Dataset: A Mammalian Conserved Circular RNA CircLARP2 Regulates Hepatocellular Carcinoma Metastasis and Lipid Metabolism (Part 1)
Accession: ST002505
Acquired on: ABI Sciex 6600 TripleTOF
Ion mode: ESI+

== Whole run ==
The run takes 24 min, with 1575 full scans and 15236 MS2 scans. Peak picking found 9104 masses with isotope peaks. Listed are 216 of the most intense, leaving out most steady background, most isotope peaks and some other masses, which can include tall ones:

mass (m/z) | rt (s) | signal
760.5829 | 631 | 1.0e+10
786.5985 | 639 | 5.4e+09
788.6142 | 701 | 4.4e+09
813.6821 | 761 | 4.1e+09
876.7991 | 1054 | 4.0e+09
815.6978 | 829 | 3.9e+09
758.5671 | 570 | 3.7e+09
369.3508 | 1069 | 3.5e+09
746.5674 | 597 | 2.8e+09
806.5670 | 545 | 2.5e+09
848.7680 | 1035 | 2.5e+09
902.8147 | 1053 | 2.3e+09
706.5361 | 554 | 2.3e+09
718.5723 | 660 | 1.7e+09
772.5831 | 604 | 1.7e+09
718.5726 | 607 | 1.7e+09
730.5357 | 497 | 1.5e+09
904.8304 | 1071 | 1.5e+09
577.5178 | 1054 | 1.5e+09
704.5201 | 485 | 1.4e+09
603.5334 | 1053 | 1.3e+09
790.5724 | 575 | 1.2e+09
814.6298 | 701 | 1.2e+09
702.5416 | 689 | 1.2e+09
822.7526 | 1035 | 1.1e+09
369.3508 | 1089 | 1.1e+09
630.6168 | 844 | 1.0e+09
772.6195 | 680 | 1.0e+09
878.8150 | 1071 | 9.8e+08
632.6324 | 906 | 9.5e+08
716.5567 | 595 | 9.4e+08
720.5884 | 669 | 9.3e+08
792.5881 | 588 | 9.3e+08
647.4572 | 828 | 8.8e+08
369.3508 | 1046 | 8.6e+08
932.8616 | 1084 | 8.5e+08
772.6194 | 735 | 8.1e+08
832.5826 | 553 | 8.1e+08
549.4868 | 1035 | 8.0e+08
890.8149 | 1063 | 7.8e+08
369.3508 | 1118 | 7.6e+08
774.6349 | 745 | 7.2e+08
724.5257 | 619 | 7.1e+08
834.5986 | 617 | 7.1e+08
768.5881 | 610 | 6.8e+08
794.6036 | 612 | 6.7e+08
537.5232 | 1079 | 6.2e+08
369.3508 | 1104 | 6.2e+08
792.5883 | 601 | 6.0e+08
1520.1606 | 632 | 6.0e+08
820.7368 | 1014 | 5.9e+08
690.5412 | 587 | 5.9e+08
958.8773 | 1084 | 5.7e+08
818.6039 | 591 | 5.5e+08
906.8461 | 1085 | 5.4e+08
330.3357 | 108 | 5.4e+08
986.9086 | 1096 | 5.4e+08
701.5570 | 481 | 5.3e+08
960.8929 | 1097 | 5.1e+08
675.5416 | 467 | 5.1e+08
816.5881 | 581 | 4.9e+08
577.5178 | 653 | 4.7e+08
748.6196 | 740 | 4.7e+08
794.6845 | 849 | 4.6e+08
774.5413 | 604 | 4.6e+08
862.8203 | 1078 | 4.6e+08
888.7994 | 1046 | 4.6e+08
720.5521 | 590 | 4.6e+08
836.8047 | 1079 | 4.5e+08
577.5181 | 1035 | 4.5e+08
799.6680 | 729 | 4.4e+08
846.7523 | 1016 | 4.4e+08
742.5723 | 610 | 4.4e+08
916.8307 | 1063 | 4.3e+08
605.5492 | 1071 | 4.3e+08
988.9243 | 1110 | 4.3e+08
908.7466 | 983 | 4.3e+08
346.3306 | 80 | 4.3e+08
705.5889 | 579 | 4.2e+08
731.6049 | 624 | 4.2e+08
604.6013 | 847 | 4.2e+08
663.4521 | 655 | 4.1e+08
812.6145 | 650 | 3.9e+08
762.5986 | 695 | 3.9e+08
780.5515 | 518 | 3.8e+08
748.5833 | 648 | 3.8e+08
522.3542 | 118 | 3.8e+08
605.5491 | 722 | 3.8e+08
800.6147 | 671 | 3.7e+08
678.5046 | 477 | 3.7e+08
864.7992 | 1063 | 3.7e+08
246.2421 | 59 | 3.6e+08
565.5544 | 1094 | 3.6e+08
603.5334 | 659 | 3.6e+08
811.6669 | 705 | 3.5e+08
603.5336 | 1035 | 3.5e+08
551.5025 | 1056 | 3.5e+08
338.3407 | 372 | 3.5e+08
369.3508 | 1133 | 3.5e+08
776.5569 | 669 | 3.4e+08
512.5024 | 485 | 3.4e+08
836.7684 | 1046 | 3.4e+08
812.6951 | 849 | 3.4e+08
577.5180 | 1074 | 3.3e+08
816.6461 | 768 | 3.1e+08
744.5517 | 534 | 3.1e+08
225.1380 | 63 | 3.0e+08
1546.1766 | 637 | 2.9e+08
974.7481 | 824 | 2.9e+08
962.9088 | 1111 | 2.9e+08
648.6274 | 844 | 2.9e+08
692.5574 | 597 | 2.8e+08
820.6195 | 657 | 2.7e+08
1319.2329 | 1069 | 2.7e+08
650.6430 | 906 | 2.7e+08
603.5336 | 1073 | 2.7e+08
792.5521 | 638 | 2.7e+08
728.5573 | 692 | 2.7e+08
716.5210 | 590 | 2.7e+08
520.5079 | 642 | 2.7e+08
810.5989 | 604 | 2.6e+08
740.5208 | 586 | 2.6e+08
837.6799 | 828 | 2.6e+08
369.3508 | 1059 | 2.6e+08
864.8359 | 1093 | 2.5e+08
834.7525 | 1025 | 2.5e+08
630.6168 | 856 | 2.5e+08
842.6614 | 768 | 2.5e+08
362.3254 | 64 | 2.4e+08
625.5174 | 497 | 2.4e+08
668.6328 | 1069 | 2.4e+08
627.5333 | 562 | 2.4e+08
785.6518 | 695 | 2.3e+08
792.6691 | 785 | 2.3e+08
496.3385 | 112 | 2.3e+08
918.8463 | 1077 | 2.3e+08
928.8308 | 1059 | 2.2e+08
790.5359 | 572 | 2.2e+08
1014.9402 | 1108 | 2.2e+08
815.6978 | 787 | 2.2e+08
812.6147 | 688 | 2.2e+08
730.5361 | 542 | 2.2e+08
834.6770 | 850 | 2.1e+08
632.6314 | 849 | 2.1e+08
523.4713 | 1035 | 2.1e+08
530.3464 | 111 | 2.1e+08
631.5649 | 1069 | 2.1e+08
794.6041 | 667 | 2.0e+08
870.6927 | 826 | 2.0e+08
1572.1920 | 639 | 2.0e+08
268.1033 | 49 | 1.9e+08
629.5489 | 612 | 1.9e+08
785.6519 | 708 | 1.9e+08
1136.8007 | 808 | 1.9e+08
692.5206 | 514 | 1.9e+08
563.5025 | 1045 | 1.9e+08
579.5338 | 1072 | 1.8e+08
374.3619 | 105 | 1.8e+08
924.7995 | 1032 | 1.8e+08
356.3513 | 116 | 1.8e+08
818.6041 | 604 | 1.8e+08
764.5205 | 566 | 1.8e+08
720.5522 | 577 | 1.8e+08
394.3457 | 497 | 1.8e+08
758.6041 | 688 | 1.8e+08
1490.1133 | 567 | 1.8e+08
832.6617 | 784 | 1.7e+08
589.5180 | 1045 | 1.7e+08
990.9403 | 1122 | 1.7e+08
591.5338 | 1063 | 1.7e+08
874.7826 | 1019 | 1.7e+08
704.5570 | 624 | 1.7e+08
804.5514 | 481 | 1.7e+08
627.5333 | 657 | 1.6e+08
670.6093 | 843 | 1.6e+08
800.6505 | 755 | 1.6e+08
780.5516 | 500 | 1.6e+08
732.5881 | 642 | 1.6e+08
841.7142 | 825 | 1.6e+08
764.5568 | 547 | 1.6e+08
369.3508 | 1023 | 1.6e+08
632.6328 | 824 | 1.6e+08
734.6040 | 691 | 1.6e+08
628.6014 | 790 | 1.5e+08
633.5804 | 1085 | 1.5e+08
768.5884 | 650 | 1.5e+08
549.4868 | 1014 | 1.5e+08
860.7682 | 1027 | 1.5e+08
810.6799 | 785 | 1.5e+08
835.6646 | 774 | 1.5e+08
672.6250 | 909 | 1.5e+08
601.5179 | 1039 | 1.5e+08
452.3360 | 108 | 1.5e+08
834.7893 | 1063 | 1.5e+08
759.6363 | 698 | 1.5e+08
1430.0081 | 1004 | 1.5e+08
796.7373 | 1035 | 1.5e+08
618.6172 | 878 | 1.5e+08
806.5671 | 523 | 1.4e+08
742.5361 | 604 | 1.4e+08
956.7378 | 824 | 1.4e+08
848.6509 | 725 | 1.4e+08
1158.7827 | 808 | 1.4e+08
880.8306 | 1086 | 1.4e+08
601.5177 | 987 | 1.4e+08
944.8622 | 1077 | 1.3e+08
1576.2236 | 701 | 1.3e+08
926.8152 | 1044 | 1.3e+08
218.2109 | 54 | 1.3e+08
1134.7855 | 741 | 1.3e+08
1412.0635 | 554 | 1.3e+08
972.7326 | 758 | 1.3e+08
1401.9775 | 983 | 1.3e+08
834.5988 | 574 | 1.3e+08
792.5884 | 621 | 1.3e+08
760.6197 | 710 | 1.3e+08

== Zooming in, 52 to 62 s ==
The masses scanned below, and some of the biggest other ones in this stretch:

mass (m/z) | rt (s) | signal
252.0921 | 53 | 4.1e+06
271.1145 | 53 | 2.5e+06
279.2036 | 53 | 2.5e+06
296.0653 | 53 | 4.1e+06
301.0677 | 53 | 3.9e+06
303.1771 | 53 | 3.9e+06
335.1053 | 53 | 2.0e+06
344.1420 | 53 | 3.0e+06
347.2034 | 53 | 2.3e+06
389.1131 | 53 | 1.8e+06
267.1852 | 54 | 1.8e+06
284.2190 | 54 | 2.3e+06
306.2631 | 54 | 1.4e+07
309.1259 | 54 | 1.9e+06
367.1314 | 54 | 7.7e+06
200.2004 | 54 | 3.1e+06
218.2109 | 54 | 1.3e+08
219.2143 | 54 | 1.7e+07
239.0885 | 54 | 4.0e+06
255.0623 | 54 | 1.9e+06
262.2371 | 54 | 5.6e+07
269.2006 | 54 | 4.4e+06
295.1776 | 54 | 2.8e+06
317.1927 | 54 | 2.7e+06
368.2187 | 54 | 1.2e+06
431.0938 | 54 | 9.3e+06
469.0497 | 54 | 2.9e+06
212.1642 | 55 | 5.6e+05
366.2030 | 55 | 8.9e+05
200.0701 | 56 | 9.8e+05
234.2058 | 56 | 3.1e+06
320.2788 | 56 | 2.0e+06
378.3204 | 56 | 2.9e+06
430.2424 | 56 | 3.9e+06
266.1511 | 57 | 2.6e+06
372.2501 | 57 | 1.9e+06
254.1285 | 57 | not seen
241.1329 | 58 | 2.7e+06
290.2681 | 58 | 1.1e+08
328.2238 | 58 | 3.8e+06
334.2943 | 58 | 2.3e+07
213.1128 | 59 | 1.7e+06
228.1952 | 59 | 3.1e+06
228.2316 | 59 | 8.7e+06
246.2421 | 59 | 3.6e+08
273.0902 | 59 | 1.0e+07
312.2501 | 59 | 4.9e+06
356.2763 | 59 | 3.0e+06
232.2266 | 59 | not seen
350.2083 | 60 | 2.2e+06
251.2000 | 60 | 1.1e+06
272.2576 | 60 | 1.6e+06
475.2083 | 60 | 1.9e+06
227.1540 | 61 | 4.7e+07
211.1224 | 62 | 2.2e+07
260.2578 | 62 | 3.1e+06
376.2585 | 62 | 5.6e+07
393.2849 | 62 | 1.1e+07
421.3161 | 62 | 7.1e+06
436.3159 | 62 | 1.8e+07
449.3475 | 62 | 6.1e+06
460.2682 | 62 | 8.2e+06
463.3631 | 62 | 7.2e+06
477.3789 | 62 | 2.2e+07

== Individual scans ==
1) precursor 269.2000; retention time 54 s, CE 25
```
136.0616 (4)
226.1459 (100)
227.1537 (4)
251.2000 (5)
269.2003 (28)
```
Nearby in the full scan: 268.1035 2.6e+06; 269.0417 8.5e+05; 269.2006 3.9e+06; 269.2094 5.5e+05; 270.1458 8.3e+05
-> [M+H]+ of C18H24N2; best candidate, uncertain: N-propan-2-yl-4-[4-(propan-2-ylamino)phenyl]aniline, CC(C)Nc1ccc(-c2ccc(NC(C)C)cc2)cc1.
Candidates for C18H24N2 [M+H]+, with the chance of each: N-propan-2-yl-4-[4-(propan-2-ylamino)phenyl]aniline, CC(C)Nc1ccc(-c2ccc(NC(C)C)cc2)cc1 0.57; none of these 0.43
Assigned peaks: 226.1459: C15H18N2+•; 227.1537: C15H19N2+ (loss of C3H6); 269.2003: C18H25N2+ precursor

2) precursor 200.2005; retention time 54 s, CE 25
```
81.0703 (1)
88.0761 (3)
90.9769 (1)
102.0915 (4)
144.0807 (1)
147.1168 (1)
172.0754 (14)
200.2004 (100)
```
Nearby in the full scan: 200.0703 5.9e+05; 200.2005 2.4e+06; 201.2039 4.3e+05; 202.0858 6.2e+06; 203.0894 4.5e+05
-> Ion C12H26NO+, likely [M+H]+ of C12H25NO; structure open.

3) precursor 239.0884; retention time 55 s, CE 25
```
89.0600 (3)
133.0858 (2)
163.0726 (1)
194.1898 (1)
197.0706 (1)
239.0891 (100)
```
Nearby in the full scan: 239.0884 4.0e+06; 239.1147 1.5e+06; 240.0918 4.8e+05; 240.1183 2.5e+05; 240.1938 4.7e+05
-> Ion C10H16NaO5+, likely [M+Na]+ of C10H16O5; structure open. This ion alone may not settle the call.
Assigned peaks: 89.0600: C4H9O2+; 133.0858: C6H13O3+; 163.0726: C8H12NaO2+ (loss of C2H4O3); 239.0891: C10H16NaO5+ precursor

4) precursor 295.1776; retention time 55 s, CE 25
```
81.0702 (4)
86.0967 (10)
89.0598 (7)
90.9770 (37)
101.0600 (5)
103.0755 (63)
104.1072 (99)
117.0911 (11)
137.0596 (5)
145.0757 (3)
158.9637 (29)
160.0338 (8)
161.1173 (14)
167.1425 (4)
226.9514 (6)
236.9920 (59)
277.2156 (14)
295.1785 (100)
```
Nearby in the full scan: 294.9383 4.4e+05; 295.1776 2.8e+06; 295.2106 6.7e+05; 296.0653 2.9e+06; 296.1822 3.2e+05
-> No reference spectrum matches. No confident formula. Fragments with one fitting formula: 161.1173 C8H17O3+, 117.0911 C6H13O2+, 104.1072 C5H14NO+, 103.0755 C5H11O2+, 89.0598 C4H9O2+, 86.0967 C5H12N+.

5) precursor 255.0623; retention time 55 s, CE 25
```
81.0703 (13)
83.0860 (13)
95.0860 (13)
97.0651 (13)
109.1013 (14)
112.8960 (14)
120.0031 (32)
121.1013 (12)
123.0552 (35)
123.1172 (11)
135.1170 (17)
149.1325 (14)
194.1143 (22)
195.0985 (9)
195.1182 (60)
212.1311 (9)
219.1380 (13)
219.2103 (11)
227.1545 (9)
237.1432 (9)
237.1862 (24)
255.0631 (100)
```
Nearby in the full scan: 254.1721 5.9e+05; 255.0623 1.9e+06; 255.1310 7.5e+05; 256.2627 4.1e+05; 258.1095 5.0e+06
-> Appears at about the same time as scan 3, and the two masses fit one molecule, C10H16O5, as [M+Na]+ there and [M+K]+ here. So this ion is probably C10H16KO5+.

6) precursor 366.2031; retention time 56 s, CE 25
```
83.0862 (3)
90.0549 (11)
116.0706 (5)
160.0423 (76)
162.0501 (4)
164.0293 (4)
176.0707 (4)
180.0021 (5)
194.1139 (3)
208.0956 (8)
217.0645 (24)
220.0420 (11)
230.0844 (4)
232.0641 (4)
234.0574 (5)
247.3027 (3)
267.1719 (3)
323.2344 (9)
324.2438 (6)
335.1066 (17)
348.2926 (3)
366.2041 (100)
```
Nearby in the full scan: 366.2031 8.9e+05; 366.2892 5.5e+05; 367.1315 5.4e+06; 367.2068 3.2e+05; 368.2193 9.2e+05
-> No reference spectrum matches. No confident formula. Fragments with one fitting formula: 116.0706 C5H10NO2+, 90.0549 C3H8NO2+.

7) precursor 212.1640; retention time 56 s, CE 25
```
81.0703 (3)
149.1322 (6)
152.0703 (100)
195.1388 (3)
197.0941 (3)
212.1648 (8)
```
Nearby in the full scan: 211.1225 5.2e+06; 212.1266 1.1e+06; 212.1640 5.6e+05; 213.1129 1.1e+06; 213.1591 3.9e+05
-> Ion formula probably C12H22NO2+. The spectrum may be mixed.

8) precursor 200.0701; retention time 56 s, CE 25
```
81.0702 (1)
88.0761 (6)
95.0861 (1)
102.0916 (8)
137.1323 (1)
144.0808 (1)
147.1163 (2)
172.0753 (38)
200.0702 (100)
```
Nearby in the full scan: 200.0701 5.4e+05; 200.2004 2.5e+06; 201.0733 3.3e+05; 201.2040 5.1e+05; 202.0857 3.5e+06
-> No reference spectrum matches. No confident formula. Neutral losses: CO to 172.0753. Fragments with one fitting formula: 102.0916 C5H12NO+, 88.0761 C4H10NO+. The spectrum may be mixed.

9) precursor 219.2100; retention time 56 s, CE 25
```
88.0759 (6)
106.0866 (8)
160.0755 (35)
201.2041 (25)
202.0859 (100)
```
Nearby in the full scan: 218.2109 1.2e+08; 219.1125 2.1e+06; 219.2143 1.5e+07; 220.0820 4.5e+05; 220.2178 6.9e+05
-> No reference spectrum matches. No confident formula.

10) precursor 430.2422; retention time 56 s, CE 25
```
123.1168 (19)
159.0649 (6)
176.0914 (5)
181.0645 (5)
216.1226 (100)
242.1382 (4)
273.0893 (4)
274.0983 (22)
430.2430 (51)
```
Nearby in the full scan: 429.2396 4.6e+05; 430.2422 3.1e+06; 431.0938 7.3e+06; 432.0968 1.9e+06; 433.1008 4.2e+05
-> [M+H]+ of C21H35NO8, probably COC(=O)CCC(=O)OCCN1C(C)(C)CC(OC(=O)CCC(=O)OC)CC1(C)C.
Candidates for C21H35NO8 [M+H]+, with the chance of each: COC(=O)CCC(=O)OCCN1C(C)(C)CC(OC(=O)CCC(=O)OC)CC1(C)C 0.75; none of these 0.25
Assigned peaks: 123.1168: C9H15+; 159.0649: C7H11O4+ (piece *CCOC(=O)CCC(=O)OC); 176.0914: C7H14NO4+; 181.0645: C13H9O+; 216.1226: C10H18NO4+; 242.1382: C12H20NO4+; 430.2430: C21H36NO8+ precursor

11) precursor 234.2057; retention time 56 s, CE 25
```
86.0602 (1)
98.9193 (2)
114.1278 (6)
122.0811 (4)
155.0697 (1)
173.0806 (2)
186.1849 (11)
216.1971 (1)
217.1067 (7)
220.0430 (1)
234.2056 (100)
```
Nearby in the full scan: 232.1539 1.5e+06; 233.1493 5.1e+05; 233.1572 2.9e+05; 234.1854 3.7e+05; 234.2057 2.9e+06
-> Ion formula probably C12H28NO3+. The call may need more than this one scan.
Candidates for C12H27NO3 [M+H]+, with the chance of each: N,N-bis(2-hydroxyethyl)octan-1-amine oxide, CCCCCCCC[N+]([O-])(CCO)CCO 0.33; none of these 0.67
Assigned peaks: 86.0602: C4H8NO+; 114.1278: C7H16N+; 122.0811: C4H12NO3+; 186.1849: C11H24NO+ (loss of CH4O2); 234.2056: C12H28NO3+ precursor

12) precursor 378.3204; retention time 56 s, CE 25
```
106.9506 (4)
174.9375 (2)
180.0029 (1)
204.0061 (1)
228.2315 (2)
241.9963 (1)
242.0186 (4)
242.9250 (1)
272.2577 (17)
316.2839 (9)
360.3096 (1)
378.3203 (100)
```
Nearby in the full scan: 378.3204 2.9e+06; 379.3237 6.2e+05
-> Ion C20H44NO5+, likely [M+H]+ of C20H43NO5; structure open.
Candidates for C20H43NO5 [M+H]+, with the chance of each: CCCCCCCCCCN(CCOCCO)CCOCCOCCO 0.49; none of these 0.51
Assigned peaks: 228.2315: C14H30NO+; 272.2577: C16H34NO2+; 316.2839: C18H38NO3+ (loss of C2H6O2); 378.3203: C20H44NO5+ precursor

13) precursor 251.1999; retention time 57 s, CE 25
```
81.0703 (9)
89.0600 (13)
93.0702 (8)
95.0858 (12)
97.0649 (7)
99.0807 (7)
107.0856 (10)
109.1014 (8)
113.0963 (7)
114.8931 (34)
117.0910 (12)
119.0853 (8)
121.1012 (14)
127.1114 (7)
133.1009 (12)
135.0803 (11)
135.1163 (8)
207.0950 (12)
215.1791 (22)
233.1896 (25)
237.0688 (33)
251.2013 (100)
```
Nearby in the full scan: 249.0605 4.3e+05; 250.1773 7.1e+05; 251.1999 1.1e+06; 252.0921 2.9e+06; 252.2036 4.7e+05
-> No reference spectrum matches. No confident formula. Neutral losses: H2O to 233.1896, 2 H2O to 215.1791. Fragments with one fitting formula: 135.0803 C9H11O+, 133.1009 C10H13+, 127.1114 C8H15O+, 121.1012 C9H13+, 119.0853 C9H11+, 117.0910 C6H13O2+, 113.0963 C7H13O+, 109.1014 C8H13+, 107.0856 C8H11+, 99.0807 C6H11O+, 97.0649 C6H9O+, 95.0858 C7H11+, 93.0702 C7H9+, 89.0600 C4H9O2+, 81.0703 C6H9+.

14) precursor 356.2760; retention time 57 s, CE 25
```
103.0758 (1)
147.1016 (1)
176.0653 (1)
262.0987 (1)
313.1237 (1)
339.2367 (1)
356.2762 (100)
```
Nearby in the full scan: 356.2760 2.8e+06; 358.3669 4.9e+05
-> Composition C18H39NNaO4+; not identified further. This ion alone may not settle the call.

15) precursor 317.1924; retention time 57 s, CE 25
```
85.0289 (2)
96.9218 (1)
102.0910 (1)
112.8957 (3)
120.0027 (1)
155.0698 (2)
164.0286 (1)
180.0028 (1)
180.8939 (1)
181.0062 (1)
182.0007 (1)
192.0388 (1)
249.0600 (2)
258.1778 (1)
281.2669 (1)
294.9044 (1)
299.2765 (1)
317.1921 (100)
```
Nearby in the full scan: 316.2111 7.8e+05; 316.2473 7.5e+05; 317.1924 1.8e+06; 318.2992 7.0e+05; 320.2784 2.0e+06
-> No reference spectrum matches. No confident formula. Fragments with one fitting formula: 102.0910 C5H12NO+, 85.0289 C4H5O2+.

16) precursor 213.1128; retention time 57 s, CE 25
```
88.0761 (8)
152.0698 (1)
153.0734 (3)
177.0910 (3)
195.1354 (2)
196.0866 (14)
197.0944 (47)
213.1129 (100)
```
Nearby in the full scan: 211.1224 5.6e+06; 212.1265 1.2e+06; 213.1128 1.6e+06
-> Ion C12H13N4+, likely [M+H]+ of C12H12N4; structure open.
Candidates for C12H12N4 [M+H]+, with the chance of each: carbazole-3,6,9-triamine, Nc1ccc2c(c1)c1cc(N)ccc1n2N 0.12; carbazole-2,7,9-triamine, Nc1ccc2c3ccc(N)cc3n(N)c2c1 0.10; 5,10-dihydrophenazine-2,8-diamine, Nc1ccc2c(c1)Nc1cc(N)ccc1N2 0.05; biphenylene-2,3,6,7-tetramine, Nc1cc2c(cc1N)-c1cc(N)c(N)cc1-2 0.05; none of these 0.68
Assigned peaks: 196.0866: C12H10N3+ (loss of NH3); 197.0944: C12H11N3+•; 213.1129: C12H13N4+ precursor

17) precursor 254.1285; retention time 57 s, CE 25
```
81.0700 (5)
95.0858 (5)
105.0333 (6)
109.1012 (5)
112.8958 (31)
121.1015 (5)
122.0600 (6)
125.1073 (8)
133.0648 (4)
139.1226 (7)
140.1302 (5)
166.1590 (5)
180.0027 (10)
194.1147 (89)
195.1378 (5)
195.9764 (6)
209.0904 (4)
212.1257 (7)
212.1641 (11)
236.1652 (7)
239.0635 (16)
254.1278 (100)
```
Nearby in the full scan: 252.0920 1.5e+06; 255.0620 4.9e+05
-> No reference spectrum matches. No confident formula. Fragments with one fitting formula: 166.1590 C11H20N+, 122.0600 C7H8NO+, 121.1015 C9H13+, 109.1012 C8H13+, 95.0858 C7H11+, 81.0700 C6H9+.

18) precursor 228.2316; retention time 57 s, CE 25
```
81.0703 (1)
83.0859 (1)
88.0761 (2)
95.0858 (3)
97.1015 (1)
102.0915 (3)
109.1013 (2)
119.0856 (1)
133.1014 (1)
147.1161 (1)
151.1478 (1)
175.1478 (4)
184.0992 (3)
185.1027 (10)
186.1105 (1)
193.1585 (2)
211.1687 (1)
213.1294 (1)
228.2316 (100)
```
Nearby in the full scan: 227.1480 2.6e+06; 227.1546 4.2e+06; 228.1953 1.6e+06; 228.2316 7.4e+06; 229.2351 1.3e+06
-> Ion formula probably C14H30NO+.

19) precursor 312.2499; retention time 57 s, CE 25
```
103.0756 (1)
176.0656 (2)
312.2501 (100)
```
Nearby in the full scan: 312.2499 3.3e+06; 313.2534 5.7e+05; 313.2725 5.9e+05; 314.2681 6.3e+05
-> Composition C16H35NNaO3+; not identified further. This ion alone may not settle the call.

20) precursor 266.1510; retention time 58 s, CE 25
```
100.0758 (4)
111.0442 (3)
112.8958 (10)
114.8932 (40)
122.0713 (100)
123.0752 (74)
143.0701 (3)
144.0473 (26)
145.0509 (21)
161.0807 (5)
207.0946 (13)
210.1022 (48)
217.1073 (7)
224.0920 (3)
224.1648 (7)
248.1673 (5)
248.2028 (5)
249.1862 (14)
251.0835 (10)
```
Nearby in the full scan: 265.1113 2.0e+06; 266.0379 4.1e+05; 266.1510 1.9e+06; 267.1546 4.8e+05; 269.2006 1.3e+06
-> Composition C13H25KNO2+; not identified further. This ion alone may not settle the call.

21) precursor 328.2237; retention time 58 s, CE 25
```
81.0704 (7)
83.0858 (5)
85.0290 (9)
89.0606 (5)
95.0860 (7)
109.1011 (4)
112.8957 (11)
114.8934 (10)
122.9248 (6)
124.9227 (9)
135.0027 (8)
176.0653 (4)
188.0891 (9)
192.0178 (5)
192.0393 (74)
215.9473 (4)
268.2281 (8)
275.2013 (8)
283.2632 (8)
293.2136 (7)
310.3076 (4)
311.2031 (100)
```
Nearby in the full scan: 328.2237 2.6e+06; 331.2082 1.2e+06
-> Comes out with scan 19, and together they fit one molecule, C16H35NO3, as [M+Na]+ there and [M+K]+ here. Going by this scan only: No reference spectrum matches. No confident formula. Fragments with one fitting formula: 95.0860 C7H11+, 85.0290 C4H5O2+, 83.0858 C6H11+, 81.0704 C6H9+.

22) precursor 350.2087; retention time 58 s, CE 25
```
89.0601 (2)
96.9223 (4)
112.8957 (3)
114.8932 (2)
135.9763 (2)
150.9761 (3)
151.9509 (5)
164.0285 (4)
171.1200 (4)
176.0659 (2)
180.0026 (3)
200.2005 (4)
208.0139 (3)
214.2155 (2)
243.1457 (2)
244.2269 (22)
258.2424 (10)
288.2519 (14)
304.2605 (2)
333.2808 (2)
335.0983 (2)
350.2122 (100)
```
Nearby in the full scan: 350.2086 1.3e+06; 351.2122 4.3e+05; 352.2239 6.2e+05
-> Composition C18H33KNO3+; not identified further. This ion alone may not settle the call.

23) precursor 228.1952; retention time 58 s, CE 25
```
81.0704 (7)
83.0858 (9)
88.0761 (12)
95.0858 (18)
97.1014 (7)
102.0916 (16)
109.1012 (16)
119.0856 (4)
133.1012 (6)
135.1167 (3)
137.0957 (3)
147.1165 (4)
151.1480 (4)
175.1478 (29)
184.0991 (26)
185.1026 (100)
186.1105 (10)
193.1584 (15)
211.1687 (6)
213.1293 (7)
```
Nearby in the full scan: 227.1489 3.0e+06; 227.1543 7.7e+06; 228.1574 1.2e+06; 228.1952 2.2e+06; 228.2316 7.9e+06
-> Composition C13H26NO2+; not identified further. The spectrum may be mixed.

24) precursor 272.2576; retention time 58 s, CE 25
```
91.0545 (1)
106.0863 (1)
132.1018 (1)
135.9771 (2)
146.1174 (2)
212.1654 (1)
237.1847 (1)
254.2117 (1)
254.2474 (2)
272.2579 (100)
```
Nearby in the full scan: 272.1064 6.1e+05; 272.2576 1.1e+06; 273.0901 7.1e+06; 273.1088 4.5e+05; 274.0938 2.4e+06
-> Ion formula probably C16H34NO2+.
Assigned peaks: 91.0545: C7H7+; 106.0863: C4H12NO2+; 132.1018: C6H14NO2+; 146.1174: C7H16NO2+; 254.2474: C16H32NO+ (loss of H2O); 272.2579: C16H34NO2+ precursor

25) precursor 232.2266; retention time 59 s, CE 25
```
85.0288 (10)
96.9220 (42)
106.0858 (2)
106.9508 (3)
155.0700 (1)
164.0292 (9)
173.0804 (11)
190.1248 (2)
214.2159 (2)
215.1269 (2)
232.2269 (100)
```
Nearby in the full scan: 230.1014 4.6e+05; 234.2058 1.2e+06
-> Ion formula probably C13H30NO2+. The call may need more than this one scan.

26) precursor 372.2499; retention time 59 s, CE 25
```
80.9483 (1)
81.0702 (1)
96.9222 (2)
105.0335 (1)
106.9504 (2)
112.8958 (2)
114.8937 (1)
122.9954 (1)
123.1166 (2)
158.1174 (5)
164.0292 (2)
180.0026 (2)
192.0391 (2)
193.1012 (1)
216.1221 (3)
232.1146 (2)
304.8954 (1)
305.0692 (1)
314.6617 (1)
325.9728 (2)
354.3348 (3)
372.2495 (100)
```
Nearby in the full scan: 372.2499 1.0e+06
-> Elutes with scan 14, and together they fit one molecule, C18H39NO4, as [M+Na]+ there and [M+K]+ here. The ion is then C18H39KNO4+.

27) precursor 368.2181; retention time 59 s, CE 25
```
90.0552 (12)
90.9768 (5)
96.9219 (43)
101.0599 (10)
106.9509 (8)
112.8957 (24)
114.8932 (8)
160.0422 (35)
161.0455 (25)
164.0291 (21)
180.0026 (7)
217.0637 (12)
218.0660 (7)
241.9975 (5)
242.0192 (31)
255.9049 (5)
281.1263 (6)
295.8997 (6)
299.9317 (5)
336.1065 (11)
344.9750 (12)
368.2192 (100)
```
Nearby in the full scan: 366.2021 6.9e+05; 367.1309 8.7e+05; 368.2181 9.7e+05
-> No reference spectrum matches. No confident formula. Fragments with one fitting formula: 161.0455 C7H5N4O+, 101.0599 C5H9O2+, 90.0552 C3H8NO2+.

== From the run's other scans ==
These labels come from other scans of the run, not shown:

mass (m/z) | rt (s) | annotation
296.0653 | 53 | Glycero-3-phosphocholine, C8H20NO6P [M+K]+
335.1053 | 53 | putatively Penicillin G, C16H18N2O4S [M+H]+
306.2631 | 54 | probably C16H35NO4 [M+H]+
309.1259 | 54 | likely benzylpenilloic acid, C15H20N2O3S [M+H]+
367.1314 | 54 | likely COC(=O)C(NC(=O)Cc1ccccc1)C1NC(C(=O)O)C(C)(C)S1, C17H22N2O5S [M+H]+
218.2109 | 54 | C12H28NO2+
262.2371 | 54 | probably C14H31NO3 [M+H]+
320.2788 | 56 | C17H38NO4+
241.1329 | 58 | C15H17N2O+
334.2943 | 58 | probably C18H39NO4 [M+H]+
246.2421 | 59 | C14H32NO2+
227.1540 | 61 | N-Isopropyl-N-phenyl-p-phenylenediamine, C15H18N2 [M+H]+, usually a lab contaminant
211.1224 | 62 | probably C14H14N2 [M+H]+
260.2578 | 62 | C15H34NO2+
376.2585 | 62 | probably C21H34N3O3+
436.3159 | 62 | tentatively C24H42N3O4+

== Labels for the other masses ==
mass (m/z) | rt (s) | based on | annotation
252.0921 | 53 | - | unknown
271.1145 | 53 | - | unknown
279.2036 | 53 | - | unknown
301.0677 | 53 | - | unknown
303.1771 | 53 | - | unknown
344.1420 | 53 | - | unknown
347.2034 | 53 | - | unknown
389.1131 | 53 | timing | probably [M+Na]+ of the molecule that gives 367.1314 (C17H22N2O5S)
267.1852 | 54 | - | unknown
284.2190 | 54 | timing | probably [M+Na]+ of the molecule that gives 262.2371 (C14H31NO3)
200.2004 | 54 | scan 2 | probably C12H25NO [M+H]+
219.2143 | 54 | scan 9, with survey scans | probably an isotope peak of 218.2109
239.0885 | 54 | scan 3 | probably C10H16O5 [M+Na]+
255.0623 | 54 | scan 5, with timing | probably [M+K]+ of the molecule that gives 239.0885 (C10H16O5)
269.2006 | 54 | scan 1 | tentatively N-propan-2-yl-4-[4-(propan-2-ylamino)phenyl]aniline, C18H24N2 [M+H]+
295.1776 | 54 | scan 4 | unknown
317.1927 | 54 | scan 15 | unknown
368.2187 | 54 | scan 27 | unknown
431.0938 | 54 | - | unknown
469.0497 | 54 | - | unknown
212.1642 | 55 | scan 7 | tentatively C12H22NO2+ (the spectrum may be mixed)
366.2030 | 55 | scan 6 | unknown
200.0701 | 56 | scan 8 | unknown
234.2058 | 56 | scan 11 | tentatively C12H28NO3+
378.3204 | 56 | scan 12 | probably C20H43NO5 [M+H]+
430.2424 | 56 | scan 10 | likely COC(=O)CCC(=O)OCCN1C(C)(C)CC(OC(=O)CCC(=O)OC)CC1(C)C, C21H35NO8 [M+H]+, usually a lab contaminant
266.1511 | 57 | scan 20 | probably C13H25KNO2+
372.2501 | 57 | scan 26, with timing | probably [M+K]+ of the molecule that gives 334.2943 (C18H39NO4)
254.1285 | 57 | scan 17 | unknown
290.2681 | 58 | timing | probably [M+H]+ of the molecule that gives 312.2501 (C16H35NO3)
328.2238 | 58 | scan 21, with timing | probably [M+K]+ of the molecule that gives 312.2501 (C16H35NO3)
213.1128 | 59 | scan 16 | probably C12H12N4 [M+H]+
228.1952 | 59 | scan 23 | probably C13H26NO2+ (the spectrum may be mixed)
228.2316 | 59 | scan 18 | tentatively C14H30NO+
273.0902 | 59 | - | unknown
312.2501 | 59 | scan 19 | probably C16H35NNaO3+, which with 290.2681 and 328.2238 fits [M+Na]+ of C16H35NO3
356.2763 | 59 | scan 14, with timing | probably [M+Na]+ of the molecule that gives 334.2943 (C18H39NO4)
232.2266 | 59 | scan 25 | tentatively C13H30NO2+ (not in the survey scan, so doubtful)
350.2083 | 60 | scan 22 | probably C18H33KNO3+
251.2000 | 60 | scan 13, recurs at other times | unknown (perhaps background, or a peak's tail)
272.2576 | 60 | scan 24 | tentatively C16H34NO2+
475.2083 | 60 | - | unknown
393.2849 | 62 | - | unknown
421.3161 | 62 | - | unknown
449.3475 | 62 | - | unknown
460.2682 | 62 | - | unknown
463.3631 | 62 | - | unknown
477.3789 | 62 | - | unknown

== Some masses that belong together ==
- At 54 s, 2 masses probably come from one molecule, likely COC(=O)C(NC(=O)Cc1ccccc1)C1NC(C(=O)O)C(C)(C)S1 (C17H22N2O5S): 367.1314 [M+H]+ and 389.1131 [M+Na]+.
- At 54 s, 2 masses probably come from one molecule, C10H16O5: 239.0885 [M+Na]+ and 255.0623 [M+K]+.
- At 54 s, 2 masses probably come from one molecule, C14H31NO3: 262.2371 [M+H]+ and 284.2190 [M+Na]+.
- At 58 s, 3 masses probably come from one molecule, C18H39NO4: 334.2943 [M+H]+, 356.2763 [M+Na]+ and 372.2501 [M+K]+.
- At 59 s, 3 masses probably come from one molecule, C16H35NO3: 312.2501 [M+Na]+, 290.2681 [M+H]+ and 328.2238 [M+K]+.